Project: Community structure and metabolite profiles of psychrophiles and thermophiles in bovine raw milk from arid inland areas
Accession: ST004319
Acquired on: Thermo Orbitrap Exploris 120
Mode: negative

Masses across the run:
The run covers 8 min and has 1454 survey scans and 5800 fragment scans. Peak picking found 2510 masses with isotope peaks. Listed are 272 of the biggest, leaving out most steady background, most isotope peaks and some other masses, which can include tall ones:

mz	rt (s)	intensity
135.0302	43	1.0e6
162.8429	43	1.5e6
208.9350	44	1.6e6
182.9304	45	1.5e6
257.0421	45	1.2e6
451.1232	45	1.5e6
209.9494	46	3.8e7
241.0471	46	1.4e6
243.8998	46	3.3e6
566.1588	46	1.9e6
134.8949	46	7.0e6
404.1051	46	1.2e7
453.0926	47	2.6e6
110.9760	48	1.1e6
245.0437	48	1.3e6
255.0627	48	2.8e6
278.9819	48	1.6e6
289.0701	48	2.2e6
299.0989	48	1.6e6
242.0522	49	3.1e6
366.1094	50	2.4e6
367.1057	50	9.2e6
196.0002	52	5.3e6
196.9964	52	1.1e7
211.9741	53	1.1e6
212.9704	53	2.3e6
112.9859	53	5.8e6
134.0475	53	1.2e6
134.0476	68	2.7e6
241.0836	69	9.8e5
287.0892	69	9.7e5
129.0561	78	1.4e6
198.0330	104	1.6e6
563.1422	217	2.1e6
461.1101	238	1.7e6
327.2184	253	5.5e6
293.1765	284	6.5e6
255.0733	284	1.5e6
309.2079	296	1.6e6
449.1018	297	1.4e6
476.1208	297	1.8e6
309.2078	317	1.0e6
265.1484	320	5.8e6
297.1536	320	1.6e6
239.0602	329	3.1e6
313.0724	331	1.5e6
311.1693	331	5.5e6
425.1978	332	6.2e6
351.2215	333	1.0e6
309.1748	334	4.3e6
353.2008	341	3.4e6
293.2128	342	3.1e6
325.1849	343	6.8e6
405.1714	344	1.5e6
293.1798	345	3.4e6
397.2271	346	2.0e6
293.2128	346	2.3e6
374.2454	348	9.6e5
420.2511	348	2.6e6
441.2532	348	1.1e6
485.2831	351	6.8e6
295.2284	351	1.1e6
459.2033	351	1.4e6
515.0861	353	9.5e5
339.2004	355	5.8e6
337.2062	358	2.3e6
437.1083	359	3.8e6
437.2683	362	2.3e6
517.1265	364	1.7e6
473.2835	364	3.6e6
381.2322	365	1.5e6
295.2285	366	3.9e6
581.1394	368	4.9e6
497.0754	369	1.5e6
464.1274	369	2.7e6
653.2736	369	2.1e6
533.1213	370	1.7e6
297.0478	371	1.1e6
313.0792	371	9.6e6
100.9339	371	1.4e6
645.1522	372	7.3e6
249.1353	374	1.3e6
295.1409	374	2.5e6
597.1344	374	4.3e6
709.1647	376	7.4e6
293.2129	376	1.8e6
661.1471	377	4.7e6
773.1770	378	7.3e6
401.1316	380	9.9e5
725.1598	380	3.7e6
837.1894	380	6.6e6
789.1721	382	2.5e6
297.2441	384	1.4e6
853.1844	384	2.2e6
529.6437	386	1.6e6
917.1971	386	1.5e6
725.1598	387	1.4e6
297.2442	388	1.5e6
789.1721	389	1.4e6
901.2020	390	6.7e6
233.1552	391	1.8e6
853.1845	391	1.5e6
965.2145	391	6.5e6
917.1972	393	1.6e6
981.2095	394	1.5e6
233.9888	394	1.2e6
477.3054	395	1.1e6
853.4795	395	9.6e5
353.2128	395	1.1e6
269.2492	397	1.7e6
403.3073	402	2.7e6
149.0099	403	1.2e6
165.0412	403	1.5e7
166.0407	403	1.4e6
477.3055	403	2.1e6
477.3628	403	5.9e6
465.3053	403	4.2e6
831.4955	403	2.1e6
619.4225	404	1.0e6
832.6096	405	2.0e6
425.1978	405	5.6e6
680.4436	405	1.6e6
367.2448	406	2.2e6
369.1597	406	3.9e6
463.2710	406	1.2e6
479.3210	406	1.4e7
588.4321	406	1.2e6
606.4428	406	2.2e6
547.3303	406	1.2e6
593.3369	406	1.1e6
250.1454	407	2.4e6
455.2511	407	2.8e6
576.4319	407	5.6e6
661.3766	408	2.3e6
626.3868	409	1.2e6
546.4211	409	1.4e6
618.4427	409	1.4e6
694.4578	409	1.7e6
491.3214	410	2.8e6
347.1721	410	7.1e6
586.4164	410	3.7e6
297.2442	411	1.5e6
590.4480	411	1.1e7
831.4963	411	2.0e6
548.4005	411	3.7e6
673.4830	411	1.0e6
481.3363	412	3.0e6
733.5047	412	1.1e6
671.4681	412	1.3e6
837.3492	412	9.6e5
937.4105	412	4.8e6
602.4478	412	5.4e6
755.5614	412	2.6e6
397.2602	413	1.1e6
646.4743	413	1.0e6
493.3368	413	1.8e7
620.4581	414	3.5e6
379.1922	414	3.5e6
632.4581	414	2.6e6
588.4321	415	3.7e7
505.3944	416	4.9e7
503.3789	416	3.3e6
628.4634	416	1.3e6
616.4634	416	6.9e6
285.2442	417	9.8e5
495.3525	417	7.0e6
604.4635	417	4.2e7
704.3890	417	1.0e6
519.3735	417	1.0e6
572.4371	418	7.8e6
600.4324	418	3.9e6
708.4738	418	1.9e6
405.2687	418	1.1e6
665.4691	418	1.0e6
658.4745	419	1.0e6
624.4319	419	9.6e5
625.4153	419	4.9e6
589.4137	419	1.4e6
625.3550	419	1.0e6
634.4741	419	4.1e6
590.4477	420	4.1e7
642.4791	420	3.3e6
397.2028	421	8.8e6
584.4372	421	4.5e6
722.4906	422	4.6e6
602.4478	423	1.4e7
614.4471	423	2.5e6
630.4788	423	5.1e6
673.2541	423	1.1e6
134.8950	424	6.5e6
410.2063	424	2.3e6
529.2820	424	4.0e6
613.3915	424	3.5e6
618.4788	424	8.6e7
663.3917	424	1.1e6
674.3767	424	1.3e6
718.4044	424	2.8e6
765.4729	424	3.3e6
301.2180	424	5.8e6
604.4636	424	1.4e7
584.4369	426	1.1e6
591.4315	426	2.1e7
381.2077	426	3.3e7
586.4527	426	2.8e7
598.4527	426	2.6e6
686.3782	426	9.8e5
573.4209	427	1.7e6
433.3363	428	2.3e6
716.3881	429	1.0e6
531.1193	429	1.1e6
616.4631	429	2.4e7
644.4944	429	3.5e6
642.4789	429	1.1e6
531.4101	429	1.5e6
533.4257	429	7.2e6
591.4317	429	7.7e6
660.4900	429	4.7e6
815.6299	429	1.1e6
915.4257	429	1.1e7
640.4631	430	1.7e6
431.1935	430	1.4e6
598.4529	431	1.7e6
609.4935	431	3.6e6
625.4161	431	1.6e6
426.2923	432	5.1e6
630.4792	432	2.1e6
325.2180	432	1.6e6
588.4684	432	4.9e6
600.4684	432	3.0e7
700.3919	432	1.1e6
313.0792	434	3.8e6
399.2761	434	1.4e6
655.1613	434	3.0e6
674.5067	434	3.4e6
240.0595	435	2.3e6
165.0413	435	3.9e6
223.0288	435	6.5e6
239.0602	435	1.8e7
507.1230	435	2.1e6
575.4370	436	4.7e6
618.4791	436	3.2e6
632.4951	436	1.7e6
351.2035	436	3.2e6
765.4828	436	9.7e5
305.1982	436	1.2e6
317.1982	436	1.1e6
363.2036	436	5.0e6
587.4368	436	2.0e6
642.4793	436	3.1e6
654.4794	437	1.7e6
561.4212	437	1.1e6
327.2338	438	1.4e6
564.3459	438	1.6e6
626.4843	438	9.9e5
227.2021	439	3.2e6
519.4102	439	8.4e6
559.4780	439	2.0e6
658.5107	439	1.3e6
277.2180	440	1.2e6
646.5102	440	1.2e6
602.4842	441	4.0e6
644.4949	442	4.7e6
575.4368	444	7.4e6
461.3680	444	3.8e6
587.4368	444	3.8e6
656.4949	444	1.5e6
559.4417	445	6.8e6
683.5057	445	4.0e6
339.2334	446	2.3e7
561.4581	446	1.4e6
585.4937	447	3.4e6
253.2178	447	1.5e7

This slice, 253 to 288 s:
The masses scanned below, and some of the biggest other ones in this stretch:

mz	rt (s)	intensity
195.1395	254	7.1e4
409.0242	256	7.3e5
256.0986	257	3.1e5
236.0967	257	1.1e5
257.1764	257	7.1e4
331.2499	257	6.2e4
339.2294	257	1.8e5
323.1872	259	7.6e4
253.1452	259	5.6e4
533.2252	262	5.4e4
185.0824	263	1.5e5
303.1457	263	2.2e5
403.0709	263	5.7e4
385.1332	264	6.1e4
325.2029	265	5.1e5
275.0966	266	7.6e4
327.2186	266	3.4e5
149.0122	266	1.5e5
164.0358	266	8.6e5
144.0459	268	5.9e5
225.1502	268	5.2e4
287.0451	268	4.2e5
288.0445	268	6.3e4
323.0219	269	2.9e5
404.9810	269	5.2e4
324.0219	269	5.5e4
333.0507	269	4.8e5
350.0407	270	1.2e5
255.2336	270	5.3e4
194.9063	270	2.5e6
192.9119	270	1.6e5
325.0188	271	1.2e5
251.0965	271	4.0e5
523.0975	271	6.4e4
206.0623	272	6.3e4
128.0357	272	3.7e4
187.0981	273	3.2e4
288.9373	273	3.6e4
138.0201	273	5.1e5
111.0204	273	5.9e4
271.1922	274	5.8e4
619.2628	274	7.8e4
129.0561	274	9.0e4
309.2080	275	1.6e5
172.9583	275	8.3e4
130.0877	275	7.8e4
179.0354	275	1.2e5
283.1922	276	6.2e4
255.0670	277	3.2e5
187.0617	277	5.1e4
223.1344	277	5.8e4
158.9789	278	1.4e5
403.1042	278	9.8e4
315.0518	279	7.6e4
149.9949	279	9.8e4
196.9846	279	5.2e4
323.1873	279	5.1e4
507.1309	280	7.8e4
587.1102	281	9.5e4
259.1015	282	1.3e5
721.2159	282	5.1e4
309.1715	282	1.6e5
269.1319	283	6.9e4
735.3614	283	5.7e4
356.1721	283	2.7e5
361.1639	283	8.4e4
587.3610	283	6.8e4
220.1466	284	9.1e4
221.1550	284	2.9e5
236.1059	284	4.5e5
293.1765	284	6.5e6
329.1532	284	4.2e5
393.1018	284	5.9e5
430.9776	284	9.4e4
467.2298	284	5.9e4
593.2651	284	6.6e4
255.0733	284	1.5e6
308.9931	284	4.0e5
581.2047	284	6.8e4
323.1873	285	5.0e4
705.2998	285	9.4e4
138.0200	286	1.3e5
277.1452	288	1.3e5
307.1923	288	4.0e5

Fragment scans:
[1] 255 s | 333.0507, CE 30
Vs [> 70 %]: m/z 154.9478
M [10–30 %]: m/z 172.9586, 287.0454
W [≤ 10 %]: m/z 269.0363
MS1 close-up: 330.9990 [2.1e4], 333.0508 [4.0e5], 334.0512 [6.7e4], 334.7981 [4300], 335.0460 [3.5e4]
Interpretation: Reads as inorganic or metal-containing ion.

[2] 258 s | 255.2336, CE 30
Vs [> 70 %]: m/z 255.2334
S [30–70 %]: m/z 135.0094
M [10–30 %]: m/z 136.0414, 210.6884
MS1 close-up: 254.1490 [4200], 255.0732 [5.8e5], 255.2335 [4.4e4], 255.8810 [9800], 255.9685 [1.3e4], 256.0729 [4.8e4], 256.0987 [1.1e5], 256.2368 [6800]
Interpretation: Ion formula C16H31O2-; adduct and structure open. This scan alone may not settle the call. The spectrum may be mixed.

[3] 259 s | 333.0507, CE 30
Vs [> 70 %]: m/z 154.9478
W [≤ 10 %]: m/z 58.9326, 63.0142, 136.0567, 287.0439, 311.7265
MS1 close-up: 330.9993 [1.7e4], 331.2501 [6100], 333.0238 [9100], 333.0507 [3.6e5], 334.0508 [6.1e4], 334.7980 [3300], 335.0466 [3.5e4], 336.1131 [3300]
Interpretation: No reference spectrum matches. Ranked ion formulas (unconfirmed): C13H18ClN2O2S2- 0.25.

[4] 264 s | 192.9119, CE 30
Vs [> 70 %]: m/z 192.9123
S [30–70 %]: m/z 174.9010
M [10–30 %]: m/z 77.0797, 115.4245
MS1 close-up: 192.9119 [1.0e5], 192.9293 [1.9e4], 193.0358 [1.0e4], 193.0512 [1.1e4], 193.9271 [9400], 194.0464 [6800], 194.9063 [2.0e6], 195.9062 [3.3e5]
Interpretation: Reads as inorganic or metal-containing ion. This scan alone may not settle the call.

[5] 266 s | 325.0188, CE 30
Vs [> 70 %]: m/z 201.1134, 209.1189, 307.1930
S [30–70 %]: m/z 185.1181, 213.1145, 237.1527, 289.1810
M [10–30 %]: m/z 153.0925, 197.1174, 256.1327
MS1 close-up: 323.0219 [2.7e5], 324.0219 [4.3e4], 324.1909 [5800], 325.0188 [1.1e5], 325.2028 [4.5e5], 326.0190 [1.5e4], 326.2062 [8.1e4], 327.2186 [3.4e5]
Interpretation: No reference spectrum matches. Formula: undetermined. The spectrum may be mixed.

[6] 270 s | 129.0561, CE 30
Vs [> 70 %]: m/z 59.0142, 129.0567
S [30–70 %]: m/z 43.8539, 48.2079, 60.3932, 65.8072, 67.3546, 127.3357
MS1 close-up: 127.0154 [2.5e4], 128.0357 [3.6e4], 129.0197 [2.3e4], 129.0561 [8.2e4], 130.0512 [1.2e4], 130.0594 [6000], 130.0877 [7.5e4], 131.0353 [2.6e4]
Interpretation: Ion formula C6H9O3-; adduct and structure open. This scan alone may not settle the call. Some main peaks are unassigned, so the spectrum may be mixed.

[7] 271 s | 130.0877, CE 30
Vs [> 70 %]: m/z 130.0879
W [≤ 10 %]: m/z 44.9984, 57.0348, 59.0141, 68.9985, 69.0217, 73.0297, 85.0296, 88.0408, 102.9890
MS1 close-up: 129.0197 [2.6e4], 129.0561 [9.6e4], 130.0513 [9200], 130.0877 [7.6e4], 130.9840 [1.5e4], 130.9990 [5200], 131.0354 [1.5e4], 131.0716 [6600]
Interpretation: Ion formula C6H12NO2-; adduct and structure open.
Peak assignments:
  44.9984 CHO2-
  57.0348 C3H5O-
  59.0141 C2H3O2-
  68.9985 C3HO2-
  73.0297 C3H5O2-
  85.0296 C4H5O2-
  88.0408 C3H6NO2-
  130.0879 C6H12NO2- (precursor)

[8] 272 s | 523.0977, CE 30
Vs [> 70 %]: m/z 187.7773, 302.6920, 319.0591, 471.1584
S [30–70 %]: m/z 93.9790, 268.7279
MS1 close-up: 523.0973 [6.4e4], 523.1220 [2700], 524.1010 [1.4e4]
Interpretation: Reads as inorganic or metal-containing ion.

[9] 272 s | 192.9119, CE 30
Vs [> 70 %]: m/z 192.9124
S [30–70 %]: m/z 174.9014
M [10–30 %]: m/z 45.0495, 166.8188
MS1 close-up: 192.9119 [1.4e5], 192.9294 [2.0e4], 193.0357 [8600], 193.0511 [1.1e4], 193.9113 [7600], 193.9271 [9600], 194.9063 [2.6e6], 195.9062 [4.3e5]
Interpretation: Reads as inorganic or metal-containing ion. This scan alone may not settle the call.

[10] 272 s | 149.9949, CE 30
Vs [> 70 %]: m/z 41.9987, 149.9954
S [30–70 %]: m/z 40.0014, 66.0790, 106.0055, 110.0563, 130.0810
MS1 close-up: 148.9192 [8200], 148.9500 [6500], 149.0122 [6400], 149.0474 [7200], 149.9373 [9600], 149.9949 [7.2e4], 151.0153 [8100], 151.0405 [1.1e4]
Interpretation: Ion formula C5N3O3-; adduct and structure open. This scan alone may not settle the call.

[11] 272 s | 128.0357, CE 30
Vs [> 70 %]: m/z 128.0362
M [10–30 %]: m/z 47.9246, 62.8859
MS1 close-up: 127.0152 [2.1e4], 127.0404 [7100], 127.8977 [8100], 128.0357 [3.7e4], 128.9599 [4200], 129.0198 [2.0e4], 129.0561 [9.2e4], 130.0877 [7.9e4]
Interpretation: Ion formula C5H6NO3-; adduct and structure open. This scan alone may not settle the call.

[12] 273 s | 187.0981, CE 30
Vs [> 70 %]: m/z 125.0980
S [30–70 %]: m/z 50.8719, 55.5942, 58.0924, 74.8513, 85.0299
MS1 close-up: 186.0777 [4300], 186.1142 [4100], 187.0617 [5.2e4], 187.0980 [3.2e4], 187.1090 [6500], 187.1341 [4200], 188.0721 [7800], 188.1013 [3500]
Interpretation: Ion formula C9H15O4-; adduct and structure open. This scan alone may not settle the call. The spectrum may be mixed.

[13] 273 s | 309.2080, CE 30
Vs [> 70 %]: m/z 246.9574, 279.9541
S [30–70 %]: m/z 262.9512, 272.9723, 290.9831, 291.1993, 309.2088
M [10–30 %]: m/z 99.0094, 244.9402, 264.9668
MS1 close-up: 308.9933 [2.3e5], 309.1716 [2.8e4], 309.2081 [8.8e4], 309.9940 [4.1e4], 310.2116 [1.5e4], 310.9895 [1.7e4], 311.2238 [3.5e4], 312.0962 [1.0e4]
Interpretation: Ion formula C18H29O4-; adduct and structure open. This ion alone may not settle the call. Some main peaks are unassigned, so the spectrum may be mixed. The spectrum may be mixed.

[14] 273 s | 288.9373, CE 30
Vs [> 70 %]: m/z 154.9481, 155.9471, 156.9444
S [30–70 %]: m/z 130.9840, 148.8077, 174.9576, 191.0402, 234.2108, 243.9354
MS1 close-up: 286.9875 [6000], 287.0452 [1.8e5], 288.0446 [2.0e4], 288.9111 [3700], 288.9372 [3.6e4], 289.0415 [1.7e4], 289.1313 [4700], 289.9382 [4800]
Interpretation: Reads as inorganic or metal-containing ion.

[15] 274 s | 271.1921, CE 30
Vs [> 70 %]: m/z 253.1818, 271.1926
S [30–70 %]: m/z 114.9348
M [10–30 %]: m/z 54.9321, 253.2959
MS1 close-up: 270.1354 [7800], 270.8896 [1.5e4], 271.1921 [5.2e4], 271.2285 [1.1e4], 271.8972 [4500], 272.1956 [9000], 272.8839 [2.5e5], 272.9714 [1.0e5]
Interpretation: Ion formula C15H27O4-; adduct and structure open.
Peak assignments:
  253.1818 C15H25O3-
  271.1926 C15H27O4- (precursor)

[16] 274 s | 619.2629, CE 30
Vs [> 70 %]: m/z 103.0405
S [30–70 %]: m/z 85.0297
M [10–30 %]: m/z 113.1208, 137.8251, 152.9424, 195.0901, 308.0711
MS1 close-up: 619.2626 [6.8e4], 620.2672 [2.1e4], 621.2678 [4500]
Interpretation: Best ion formula, uncertain: C28H43O15-.
Peak assignments:
  85.0297 C4H5O2-
  103.0405 C4H7O3-

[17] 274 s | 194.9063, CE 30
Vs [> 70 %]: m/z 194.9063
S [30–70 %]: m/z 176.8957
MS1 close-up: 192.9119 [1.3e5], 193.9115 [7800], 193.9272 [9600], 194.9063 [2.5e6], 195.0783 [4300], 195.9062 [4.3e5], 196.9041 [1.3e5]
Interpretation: Reads as inorganic or metal-containing ion.

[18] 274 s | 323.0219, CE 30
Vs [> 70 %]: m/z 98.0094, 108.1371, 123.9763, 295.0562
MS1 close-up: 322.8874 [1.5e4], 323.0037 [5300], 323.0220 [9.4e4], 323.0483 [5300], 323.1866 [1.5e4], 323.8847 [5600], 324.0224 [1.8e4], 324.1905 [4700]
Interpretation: Reads as inorganic or metal-containing ion. This scan alone may not settle the call.

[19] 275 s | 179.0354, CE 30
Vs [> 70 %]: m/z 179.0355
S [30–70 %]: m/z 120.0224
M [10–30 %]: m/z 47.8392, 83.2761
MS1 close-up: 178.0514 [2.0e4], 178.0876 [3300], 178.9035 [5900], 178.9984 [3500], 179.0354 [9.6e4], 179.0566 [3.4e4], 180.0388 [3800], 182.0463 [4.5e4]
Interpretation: Ion formula C9H7O4-; adduct and structure open. This scan alone may not settle the call.
Peak assignments:
  120.0224 C7H4O2-•
  179.0355 C9H7O4- (precursor)

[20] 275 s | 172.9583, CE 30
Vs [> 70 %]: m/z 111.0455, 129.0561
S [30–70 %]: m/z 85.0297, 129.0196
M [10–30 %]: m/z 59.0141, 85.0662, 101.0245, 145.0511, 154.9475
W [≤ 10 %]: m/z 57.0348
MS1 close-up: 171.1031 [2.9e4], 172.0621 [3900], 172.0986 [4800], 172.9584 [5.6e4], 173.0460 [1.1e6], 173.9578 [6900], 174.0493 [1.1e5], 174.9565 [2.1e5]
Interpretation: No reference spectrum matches. Formula: undetermined. The spectrum may be mixed.

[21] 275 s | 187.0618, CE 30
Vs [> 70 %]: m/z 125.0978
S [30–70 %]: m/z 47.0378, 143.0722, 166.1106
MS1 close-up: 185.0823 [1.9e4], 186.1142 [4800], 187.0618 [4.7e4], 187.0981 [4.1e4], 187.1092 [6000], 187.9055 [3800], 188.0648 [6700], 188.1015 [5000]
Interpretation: Best ion formula, uncertain: C8H11O5-. Some main peaks are unassigned, so the spectrum may be mixed. The spectrum may be mixed.

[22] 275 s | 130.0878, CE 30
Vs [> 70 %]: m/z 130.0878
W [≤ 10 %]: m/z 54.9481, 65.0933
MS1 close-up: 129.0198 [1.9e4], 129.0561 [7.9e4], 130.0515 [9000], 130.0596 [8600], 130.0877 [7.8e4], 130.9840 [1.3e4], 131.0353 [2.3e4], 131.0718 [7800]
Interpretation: Ion formula C6H12NO2-; adduct and structure open. This scan alone may not settle the call.

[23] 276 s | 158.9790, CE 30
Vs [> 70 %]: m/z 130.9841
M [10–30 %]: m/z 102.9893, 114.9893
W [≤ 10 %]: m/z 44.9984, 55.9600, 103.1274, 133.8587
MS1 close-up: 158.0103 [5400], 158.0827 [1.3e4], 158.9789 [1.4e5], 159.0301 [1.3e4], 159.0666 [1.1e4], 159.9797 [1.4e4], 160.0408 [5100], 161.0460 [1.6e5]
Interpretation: Likely magnesium adduct ion: MgC3H3O6-.

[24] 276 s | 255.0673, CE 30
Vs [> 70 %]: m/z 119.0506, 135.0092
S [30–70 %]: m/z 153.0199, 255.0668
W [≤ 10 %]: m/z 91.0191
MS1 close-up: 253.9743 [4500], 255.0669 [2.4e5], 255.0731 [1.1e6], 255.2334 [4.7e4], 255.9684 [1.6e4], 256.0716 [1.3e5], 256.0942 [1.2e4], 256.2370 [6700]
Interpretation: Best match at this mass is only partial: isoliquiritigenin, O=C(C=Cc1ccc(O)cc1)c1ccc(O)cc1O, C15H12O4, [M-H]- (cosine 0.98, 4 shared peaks). Formula: undetermined. The spectrum may be mixed.

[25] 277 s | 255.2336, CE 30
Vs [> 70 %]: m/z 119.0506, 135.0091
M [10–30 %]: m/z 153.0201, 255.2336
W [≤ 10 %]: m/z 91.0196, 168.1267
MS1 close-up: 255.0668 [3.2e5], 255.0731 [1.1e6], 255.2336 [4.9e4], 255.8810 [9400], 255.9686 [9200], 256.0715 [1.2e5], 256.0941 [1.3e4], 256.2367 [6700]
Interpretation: Best ion formula, uncertain: C16H31O2-. This scan alone may not settle the call. The spectrum may be mixed.

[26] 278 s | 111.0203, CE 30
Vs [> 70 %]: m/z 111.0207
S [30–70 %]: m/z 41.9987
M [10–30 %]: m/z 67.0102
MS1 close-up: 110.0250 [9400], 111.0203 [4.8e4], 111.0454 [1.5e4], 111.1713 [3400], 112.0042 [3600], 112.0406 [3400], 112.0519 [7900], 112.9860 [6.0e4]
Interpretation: Ion formula C4H3N2O2-; adduct and structure open. This scan alone may not settle the call.
Structure candidates for C4H4N2O2 [M-H]-, most likely first:
  Uracil, O=c1cc[nH]c(=O)[nH]1 14%
  something else 86%
Peak assignments:
  41.9987 CNO-
  111.0207 C4H3N2O2- (precursor)

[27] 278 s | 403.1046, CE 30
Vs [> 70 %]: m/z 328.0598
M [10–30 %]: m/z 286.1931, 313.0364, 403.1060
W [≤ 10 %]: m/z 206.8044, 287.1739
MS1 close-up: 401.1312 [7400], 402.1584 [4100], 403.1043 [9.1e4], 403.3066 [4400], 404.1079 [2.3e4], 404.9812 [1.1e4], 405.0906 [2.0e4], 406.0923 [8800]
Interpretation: Ion formula C20H19O9-; adduct and structure open.
Peak assignments:
  313.0364 C16H9O7-
  328.0598 C17H12O7-•
  403.1060 C20H19O9- (precursor)

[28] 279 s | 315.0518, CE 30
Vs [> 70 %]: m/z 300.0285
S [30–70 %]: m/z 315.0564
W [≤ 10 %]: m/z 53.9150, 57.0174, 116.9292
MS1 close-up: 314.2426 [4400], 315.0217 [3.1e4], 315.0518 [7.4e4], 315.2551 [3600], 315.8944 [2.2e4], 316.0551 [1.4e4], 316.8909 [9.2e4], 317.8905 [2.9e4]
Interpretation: Tentatively Isorhamnetin, COc1cc(-c2oc3cc(O)cc(O)c3c(=O)c2O)ccc1O or a related isomer (C16H12O7, [M-H]-).
Structure candidates for C16H12O7 [M-H]-, most likely first:
  Isorhamnetin, COc1cc(-c2oc3cc(O)cc(O)c3c(=O)c2O)ccc1O 36%
  3-O-methylquercetin, COc1c(-c2ccc(O)c(O)c2)oc2cc(O)cc(O)c2c1=O 10%
  Tamarixetin, COc1ccc(-c2oc3cc(O)cc(O)c3c(=O)c2O)cc1O 6%
  Pedalitin, COc1cc2oc(-c3ccc(O)c(O)c3)cc(=O)c2c(O)c1O 5%
  6-Methoxyluteolin, COc1c(O)cc2oc(-c3ccc(O)c(O)c3)cc(=O)c2c1O 5%
  something else 38%
Peak assignments:
  300.0285 C15H8O7-•

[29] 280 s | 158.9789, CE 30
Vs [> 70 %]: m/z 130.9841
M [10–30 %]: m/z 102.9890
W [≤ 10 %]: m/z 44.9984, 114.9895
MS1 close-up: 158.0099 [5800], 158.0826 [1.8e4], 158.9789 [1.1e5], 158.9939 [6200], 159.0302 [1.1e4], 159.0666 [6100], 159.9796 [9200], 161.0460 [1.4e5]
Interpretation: Likely magnesium adduct ion: MgC3H3O6-.

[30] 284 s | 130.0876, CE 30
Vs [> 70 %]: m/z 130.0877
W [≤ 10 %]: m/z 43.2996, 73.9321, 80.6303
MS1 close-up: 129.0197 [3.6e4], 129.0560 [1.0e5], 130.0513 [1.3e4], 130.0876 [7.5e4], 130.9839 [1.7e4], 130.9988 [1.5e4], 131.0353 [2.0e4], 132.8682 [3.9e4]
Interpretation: Ion formula C6H12NO2-; adduct and structure open. This scan alone may not settle the call.

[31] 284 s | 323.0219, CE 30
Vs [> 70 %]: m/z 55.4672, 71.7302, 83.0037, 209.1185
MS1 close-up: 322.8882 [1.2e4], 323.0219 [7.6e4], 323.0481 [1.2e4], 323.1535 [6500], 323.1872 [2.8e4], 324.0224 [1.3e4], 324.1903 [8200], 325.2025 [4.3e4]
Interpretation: Reads as inorganic or metal-containing ion. This scan alone may not settle the call.

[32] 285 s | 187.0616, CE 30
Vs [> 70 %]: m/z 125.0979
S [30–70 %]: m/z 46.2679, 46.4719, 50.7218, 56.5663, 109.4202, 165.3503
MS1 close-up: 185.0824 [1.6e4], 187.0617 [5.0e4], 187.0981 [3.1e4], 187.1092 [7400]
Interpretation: Best ion formula, uncertain: C8H11O5-. This scan alone may not settle the call. Some main peaks are unassigned, so the spectrum may be mixed.

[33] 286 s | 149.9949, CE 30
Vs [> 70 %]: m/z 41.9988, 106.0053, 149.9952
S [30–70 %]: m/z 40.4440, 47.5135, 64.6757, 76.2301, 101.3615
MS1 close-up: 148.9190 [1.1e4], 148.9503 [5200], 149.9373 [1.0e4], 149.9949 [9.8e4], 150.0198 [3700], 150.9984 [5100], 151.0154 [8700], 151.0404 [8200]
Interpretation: Likely formula C5HN3O3 ([M-H]-, ion C5N3O3-).

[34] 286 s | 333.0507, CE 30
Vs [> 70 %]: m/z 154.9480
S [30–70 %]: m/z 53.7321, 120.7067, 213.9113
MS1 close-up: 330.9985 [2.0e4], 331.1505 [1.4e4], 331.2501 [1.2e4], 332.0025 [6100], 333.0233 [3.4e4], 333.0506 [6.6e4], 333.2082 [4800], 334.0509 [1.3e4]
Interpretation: Reads as inorganic or metal-containing ion. This scan alone may not settle the call.

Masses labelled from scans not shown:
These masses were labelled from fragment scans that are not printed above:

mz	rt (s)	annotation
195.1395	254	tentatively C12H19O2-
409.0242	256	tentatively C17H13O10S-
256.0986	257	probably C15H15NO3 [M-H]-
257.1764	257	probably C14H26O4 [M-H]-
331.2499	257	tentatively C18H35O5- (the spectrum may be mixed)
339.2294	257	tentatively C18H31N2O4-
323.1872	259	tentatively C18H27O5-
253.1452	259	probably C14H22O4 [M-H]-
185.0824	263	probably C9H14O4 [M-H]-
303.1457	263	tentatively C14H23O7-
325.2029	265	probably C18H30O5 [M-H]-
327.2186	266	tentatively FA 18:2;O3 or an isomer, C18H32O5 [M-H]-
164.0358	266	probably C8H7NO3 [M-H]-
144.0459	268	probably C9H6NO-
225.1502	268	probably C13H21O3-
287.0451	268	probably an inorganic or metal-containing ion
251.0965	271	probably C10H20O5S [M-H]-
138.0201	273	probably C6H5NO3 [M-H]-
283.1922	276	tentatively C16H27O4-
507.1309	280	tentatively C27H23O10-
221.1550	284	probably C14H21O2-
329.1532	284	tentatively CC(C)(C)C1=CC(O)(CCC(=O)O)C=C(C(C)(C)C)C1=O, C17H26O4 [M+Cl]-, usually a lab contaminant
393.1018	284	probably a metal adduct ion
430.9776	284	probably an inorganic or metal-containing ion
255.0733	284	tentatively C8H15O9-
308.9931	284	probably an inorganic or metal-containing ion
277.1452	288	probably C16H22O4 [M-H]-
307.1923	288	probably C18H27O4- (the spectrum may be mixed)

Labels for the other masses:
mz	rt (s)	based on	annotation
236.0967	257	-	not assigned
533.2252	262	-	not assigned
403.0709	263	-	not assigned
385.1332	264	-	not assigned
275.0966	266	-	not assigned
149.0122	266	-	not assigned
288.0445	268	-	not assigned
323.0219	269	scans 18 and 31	probably an inorganic or metal-containing ion
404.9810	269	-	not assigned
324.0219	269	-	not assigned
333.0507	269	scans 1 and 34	probably an inorganic or metal-containing ion
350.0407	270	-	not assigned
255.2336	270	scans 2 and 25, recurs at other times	probably C16H31O2- (the spectrum may be mixed) (perhaps background, or a peak's tail)
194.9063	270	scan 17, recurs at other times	probably an inorganic or metal-containing ion (perhaps background, or a peak's tail)
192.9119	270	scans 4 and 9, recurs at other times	probably an inorganic or metal-containing ion (perhaps background, or a peak's tail)
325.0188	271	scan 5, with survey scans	probably an isotope peak of 323.0219
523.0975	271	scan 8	probably an inorganic or metal-containing ion
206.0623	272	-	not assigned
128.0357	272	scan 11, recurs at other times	probably C5H6NO3- (perhaps background, or a peak's tail)
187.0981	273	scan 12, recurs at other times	probably C9H15O4- (the spectrum may be mixed) (perhaps background, or a peak's tail)
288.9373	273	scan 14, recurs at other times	probably an inorganic or metal-containing ion (perhaps background, or a peak's tail)
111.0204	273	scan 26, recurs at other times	probably C4H3N2O2- (perhaps background, or a peak's tail)
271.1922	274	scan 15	C15H27O4-
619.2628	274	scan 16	tentatively C28H43O15-
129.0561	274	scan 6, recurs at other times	probably C6H9O3- (the spectrum may be mixed) (perhaps background, or a peak's tail)
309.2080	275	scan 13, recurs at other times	probably C18H29O4- (the spectrum may be mixed) (perhaps background, or a peak's tail)
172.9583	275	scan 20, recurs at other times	not assigned (perhaps background, or a peak's tail)
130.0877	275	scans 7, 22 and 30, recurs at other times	C6H12NO2- (perhaps background, or a peak's tail)
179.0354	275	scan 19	probably C9H7O4-
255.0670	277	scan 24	not assigned
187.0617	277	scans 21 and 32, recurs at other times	tentatively C8H11O5- (the spectrum may be mixed) (perhaps background, or a peak's tail)
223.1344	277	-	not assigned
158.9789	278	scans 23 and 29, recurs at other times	probably a magnesium adduct ion (perhaps background, or a peak's tail)
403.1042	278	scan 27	C20H19O9-
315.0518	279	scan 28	tentatively Isorhamnetin or an isomer, C16H12O7 [M-H]-
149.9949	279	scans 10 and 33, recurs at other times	probably C5HN3O3 [M-H]- (perhaps background, or a peak's tail)
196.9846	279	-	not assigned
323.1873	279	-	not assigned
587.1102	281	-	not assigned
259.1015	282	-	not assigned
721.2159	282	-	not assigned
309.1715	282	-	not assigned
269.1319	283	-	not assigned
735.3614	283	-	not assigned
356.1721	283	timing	probably [M+NO3]- of the molecule that gives 329.1532 (tentatively CC(C)(C)C1=CC(O)(CCC(=O)O)C=C(C(C)(C)C)C1=O), usually a lab contaminant
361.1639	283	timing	probably [M-H+HCOONa]- of the molecule that gives 329.1532 (tentatively CC(C)(C)C1=CC(O)(CCC(=O)O)C=C(C(C)(C)C)C1=O), usually a lab contaminant
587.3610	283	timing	probably [2M-H]- of the molecule that gives 329.1532 (tentatively CC(C)(C)C1=CC(O)(CCC(=O)O)C=C(C(C)(C)C)C1=O), usually a lab contaminant
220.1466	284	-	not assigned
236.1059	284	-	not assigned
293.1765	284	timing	probably [M-H]- of the molecule that gives 329.1532 (tentatively CC(C)(C)C1=CC(O)(CCC(=O)O)C=C(C(C)(C)C)C1=O), usually a lab contaminant
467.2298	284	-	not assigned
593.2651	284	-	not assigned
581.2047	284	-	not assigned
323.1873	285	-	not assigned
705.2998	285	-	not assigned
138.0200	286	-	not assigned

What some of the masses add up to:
- At 284 s, 5 masses probably come from one molecule, tentatively CC(C)(C)C1=CC(O)(CCC(=O)O)C=C(C(C)(C)C)C1=O (C17H26O4), usually a lab contaminant: 329.1532 [M+Cl]-, 293.1765 [M-H]-, 356.1721 [M+NO3]-, 361.1639 [M-H+HCOONa]- and 587.3610 [2M-H]-.